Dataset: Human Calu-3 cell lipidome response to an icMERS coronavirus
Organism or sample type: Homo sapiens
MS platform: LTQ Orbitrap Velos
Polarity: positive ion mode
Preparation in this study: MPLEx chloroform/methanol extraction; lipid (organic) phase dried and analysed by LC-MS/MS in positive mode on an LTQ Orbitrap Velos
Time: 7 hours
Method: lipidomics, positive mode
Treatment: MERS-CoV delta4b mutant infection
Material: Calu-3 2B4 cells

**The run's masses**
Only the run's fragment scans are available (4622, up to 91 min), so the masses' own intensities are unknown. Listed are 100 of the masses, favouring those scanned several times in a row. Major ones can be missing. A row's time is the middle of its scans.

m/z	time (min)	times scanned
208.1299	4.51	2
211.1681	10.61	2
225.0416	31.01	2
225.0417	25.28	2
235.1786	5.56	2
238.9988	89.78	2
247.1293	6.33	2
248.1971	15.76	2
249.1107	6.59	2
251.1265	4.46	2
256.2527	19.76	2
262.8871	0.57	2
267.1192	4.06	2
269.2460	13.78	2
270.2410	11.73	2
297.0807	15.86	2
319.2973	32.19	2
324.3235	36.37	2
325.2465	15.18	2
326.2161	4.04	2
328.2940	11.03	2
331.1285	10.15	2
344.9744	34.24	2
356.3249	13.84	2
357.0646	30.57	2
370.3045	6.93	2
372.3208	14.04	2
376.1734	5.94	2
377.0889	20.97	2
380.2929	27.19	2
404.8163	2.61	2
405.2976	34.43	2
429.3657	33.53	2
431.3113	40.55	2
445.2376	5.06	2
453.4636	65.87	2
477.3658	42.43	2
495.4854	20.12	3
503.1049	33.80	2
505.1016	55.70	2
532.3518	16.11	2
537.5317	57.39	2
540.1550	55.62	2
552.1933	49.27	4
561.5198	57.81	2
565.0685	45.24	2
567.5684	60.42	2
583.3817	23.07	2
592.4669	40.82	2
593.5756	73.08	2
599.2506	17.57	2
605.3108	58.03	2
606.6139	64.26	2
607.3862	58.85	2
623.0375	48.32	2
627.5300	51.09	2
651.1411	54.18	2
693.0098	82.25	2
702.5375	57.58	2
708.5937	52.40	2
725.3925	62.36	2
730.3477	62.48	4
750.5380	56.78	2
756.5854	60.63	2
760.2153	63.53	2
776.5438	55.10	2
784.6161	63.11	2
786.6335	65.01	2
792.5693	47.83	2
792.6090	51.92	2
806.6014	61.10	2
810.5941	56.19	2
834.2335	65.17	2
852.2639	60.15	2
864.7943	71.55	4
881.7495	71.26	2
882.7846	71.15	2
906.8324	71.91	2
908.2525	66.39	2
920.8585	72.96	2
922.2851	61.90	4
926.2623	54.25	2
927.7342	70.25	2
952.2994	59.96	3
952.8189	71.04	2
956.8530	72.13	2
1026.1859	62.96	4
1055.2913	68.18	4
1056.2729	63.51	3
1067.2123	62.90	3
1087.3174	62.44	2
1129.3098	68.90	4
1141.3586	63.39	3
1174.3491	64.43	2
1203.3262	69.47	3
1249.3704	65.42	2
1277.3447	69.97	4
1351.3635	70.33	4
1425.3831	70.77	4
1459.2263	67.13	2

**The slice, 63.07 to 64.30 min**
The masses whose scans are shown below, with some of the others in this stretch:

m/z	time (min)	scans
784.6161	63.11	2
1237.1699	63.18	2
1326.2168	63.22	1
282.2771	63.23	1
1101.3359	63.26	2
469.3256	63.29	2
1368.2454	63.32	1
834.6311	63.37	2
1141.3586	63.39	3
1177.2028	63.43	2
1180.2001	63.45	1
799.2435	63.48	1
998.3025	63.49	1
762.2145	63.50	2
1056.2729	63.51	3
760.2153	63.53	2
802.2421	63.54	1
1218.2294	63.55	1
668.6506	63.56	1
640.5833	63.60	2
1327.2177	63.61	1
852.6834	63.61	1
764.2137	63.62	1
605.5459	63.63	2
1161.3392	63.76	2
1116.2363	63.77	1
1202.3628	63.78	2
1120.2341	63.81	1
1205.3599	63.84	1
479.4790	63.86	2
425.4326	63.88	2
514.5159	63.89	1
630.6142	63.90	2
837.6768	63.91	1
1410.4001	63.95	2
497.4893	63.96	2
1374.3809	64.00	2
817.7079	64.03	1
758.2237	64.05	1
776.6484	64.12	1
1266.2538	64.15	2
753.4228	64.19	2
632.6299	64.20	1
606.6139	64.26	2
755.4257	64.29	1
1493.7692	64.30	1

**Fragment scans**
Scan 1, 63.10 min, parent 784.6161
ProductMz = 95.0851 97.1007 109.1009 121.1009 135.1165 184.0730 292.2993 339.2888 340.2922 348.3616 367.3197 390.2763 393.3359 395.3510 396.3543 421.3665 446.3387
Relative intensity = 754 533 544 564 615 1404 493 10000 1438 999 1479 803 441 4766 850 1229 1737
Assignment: Lipid PE O-40:3 (C45H86NO7P, [M+H]+); chains and positions are not fixed.
Assigned peaks: 95.0851: C7H11+; 97.1007: C7H13+; 109.1009: C8H13+; 121.1009: C9H13+; 135.1165: C10H15+; 184.0730: C5H15NO4P+; 292.2993: C20H38N+; 339.2888: C21H39O3+; 348.3616: C24H46N+; 367.3197: C23H43O3+; 390.2763: C20H41NO4P+; 393.3359: C25H45O3+; 395.3510: C25H47O3+; 421.3665: C27H49O3+; 446.3387: C24H49NO4P+

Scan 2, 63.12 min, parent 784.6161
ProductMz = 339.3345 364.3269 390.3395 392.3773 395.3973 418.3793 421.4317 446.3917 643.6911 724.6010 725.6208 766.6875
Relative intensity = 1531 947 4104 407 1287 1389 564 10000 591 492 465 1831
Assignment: The ion is C45H87NO7P+. This scan alone may not settle the call.

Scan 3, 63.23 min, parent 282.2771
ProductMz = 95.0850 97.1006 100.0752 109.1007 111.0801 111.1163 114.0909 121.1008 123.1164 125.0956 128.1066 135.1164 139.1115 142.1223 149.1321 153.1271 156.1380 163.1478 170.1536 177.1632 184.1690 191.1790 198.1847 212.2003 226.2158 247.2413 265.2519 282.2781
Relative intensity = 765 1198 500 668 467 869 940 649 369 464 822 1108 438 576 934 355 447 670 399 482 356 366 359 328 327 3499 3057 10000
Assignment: C18H35NO, seen as [M+H]+: FA 18:1 amide. Double-bond position and branching are not determined.
Assigned peaks: 95.0850: C7H11+ (C11H25NO lost); 97.1006: C7H13+ (C11H23NO lost); 100.0752: C5H10NO+ (C13H26 lost); 109.1007: C8H13+ (C10H23NO lost); 111.0801: C7H11O+ (C11H25N lost); 111.1163: C8H15+ (C10H21NO lost); 114.0909: C6H12NO+ (C12H24 lost); 121.1008: C9H13+; 123.1164: C9H15+ (C9H21NO lost); 125.0956: C8H13O+ (C10H23N lost); 128.1066: C7H14NO+ (C11H22 lost); 135.1164: C10H15+; 139.1115: C9H15O+ (C9H21N lost); 142.1223: C8H16NO+ (C10H20 lost); 149.1321: C11H17+; 153.1271: C10H17O+ (C8H19N lost); 156.1380: C9H18NO+ (C9H18 lost); 170.1536: C10H20NO+ (C8H16 lost); 184.1690: C11H22NO+ (C7H14 lost); 198.1847: C12H24NO+ (C6H12 lost); 212.2003: C13H26NO+ (C5H10 lost); 226.2158: C14H28NO+ (C4H8 lost); 247.2413: C18H31+ (H2O + NH3 lost); 265.2519: C18H33O+ (NH3 lost); 282.2781: C18H36NO+ precursor

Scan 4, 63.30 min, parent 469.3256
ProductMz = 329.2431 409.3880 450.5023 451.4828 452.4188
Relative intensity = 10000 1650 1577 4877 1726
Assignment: Tentative composition C28H46NaO4+.
Assigned peaks: 329.2431: C20H34NaO2+ (C8H12O2 lost)

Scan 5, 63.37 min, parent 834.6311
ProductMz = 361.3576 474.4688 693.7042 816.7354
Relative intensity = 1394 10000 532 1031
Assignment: The ion is C49H89NO7P+. This scan alone may not settle the call.

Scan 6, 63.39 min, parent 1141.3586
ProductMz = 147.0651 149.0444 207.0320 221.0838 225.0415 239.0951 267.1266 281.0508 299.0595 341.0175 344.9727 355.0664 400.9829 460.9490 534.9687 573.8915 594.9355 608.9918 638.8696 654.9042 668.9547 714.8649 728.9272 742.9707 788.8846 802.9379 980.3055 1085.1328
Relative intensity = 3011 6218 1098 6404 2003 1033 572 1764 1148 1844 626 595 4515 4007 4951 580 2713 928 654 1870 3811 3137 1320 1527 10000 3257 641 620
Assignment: Small ions: 149.0444 C5H9O5+, 147.0651 C6H11O4+.

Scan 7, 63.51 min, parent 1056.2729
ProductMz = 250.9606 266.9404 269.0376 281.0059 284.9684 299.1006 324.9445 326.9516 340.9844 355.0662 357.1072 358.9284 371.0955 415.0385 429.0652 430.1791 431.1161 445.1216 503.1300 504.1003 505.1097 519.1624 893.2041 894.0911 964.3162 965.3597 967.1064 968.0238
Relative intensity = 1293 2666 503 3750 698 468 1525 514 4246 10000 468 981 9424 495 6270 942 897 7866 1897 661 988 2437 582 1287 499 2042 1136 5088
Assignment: Reads as siloxane background ion. This scan alone may not settle the call.

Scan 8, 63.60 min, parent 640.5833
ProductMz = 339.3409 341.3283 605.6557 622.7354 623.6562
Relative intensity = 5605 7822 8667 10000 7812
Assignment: Tentative composition C39H78NO5+. Some main peaks are unassigned, so the spectrum may be mixed.

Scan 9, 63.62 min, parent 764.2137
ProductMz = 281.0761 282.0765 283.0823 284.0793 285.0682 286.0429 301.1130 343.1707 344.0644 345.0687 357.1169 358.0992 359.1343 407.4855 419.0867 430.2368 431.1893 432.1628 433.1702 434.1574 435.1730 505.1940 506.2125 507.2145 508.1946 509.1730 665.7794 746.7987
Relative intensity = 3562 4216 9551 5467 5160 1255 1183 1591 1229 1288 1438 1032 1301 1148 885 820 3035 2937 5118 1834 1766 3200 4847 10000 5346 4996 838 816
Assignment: Tentative composition C38H38NO16+.
Assigned peaks: 283.0823: C16H13NO4+•; 301.1130: C10H21O10+; 357.1169: C16H21O9+; 358.0992: C26H14O2+•; 359.1343: C19H21NO6+•; 430.2368: C28H32NO3+; 432.1628: C22H26NO8+; 434.1574: C25H24NO6+; 505.1940: C25H31NO10+•; 507.2145: C33H31O5+; 508.1946: C28H30NO8+; 509.1730: C35H25O4+

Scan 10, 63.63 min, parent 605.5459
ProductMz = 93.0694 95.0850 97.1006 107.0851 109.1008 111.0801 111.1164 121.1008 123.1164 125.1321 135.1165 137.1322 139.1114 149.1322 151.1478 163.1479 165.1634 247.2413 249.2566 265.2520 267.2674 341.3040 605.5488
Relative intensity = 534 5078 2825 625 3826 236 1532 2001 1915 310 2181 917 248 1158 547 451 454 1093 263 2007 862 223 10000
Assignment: Ion C39H73O4+, likely [M+H-H2O]+ of C39H74O5; structure open. Likely class: Glycerolipids.
Assigned peaks: 93.0694: C7H9+; 95.0850: C7H11+; 97.1006: C7H13+; 107.0851: C8H11+; 109.1008: C8H13+; 111.0801: C7H11O+; 111.1164: C8H15+; 121.1008: C9H13+; 123.1164: C9H15+; 125.1321: C9H17+; 135.1165: C10H15+; 137.1322: C10H17+; 139.1114: C9H15O+; 149.1322: C11H17+; 151.1478: C11H19+; 163.1479: C12H19+; 165.1634: C12H21+; 247.2413: C18H31+; 249.2566: C18H33+; 265.2520: C18H33O+; 267.2674: C18H35O+; 341.3040: C21H41O3+; 605.5488: C39H73O4+ precursor

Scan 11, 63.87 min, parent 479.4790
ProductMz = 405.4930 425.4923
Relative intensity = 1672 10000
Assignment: Tentative composition C32H63O2+. This scan alone may not settle the call. Some main peaks are unassigned, so the spectrum may be mixed.

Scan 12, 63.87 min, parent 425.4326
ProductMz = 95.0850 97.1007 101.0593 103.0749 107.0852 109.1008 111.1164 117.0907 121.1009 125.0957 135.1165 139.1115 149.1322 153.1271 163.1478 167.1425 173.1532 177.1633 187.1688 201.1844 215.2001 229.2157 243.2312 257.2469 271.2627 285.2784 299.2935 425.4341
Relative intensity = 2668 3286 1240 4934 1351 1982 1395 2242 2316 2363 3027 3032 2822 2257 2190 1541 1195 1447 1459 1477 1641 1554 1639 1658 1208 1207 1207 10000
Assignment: The ion is C28H57O2+.
Assigned peaks: 95.0850: C7H11+; 97.1007: C7H13+; 101.0593: C5H9O2+; 103.0749: C5H11O2+; 107.0852: C8H11+; 109.1008: C8H13+; 111.1164: C8H15+; 117.0907: C6H13O2+; 121.1009: C9H13+; 125.0957: C8H13O+; 135.1165: C10H15+; 139.1115: C9H15O+; 149.1322: C11H17+; 153.1271: C10H17O+; 163.1478: C12H19+; 167.1425: C11H19O+; 173.1532: C10H21O2+; 177.1633: C13H21+; 187.1688: C11H23O2+; 201.1844: C12H25O2+; 215.2001: C13H27O2+; 229.2157: C14H29O2+ (C14H28 lost); 243.2312: C15H31O2+ (C13H26 lost); 257.2469: C16H33O2+ (C12H24 lost); 271.2627: C17H35O2+ (C11H22 lost); 285.2784: C18H37O2+ (C10H20 lost); 299.2935: C19H39O2+ (C9H18 lost); 425.4341: C28H57O2+ precursor

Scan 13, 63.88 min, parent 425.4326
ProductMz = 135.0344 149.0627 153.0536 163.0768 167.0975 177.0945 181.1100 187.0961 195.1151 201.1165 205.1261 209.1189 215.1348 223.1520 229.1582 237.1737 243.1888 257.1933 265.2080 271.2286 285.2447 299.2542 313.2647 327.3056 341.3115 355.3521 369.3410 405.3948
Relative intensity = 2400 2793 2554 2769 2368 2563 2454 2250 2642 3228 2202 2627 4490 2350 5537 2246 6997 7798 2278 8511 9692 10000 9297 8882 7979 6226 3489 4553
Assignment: Tentative composition C28H57O2+. Some main peaks are unassigned, so the spectrum may be mixed.

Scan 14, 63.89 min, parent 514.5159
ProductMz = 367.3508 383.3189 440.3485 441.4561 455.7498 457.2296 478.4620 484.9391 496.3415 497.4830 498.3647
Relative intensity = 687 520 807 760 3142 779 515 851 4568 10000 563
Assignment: Tentative composition C32H68NO3+. This scan alone may not settle the call.

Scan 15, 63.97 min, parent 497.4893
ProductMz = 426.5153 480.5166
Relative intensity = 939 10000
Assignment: Tentative composition C32H65O3+. This scan alone may not settle the call.

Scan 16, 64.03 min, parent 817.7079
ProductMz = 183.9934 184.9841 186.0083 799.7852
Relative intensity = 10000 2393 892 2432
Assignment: Tentative composition C47H98N2O6P+. This ion alone may not settle the call.

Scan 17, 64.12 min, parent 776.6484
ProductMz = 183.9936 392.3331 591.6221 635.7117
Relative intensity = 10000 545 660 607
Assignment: Tentative composition C44H91NO7P+. This scan alone may not settle the call.

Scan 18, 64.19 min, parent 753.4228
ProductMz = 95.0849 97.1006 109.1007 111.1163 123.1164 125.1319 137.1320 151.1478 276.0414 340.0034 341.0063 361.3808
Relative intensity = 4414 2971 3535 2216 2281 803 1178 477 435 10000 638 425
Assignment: Small ions: 137.1320 C10H17+, 125.1319 C9H17+, 123.1164 C9H15+, 111.1163 C8H15+, 109.1007 C8H13+, 97.1006 C7H13+, 95.0849 C7H11+.

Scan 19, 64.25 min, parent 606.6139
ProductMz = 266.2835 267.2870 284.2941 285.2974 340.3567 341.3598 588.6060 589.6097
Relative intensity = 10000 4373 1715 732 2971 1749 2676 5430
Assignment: The ion is C40H80NO2+. Likely class: Sphingolipids.
Assigned peaks: 266.2835: C18H36N+; 284.2941: C18H38NO+; 340.3567: C22H46NO+; 588.6060: C40H78NO+ (H2O lost)

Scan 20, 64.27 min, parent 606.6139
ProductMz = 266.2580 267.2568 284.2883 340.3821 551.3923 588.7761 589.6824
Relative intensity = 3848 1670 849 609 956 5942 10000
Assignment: The ion is C40H80NO2+. This scan alone may not settle the call. Some main peaks are unassigned, so the spectrum may be mixed.

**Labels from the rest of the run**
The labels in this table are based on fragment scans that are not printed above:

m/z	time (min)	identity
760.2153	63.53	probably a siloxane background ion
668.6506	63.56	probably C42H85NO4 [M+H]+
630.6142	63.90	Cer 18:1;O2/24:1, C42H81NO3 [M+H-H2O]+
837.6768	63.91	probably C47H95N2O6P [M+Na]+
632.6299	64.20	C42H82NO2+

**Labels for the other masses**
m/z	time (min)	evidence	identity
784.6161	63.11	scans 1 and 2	PE O-40:3, C45H86NO7P [M+H]+
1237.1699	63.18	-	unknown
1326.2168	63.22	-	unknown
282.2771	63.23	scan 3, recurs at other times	putatively FA 18:1 amide, C18H35NO [M+H]+, usually a lab contaminant (perhaps background, or a peak's tail)
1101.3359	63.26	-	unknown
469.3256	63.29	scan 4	tentatively C28H46NaO4+
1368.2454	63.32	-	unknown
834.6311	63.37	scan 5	probably C49H89NO7P+
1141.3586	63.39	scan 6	unknown
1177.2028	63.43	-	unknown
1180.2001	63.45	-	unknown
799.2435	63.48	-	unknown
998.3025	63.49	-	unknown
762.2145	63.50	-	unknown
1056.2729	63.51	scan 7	probably a siloxane background ion
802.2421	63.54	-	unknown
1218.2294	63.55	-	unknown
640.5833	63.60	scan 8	tentatively C39H78NO5+ (the spectrum may be mixed)
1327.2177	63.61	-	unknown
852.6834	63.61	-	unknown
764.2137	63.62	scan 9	tentatively C38H38NO16+
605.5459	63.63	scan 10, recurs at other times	probably C39H74O5 [M+H-H2O]+ (perhaps background, or a peak's tail)
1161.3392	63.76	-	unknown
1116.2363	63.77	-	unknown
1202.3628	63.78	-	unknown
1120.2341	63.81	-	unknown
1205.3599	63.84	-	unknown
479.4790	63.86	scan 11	tentatively C32H63O2+ (the spectrum may be mixed)
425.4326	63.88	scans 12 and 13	C28H57O2+
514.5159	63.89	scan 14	tentatively C32H68NO3+
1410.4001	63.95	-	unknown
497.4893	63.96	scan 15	tentatively C32H65O3+
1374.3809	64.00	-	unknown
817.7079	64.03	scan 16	tentatively C47H98N2O6P+
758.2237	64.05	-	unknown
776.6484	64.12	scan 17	tentatively C44H91NO7P+
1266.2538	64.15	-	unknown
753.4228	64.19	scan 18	unknown
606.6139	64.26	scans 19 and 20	C40H80NO2+
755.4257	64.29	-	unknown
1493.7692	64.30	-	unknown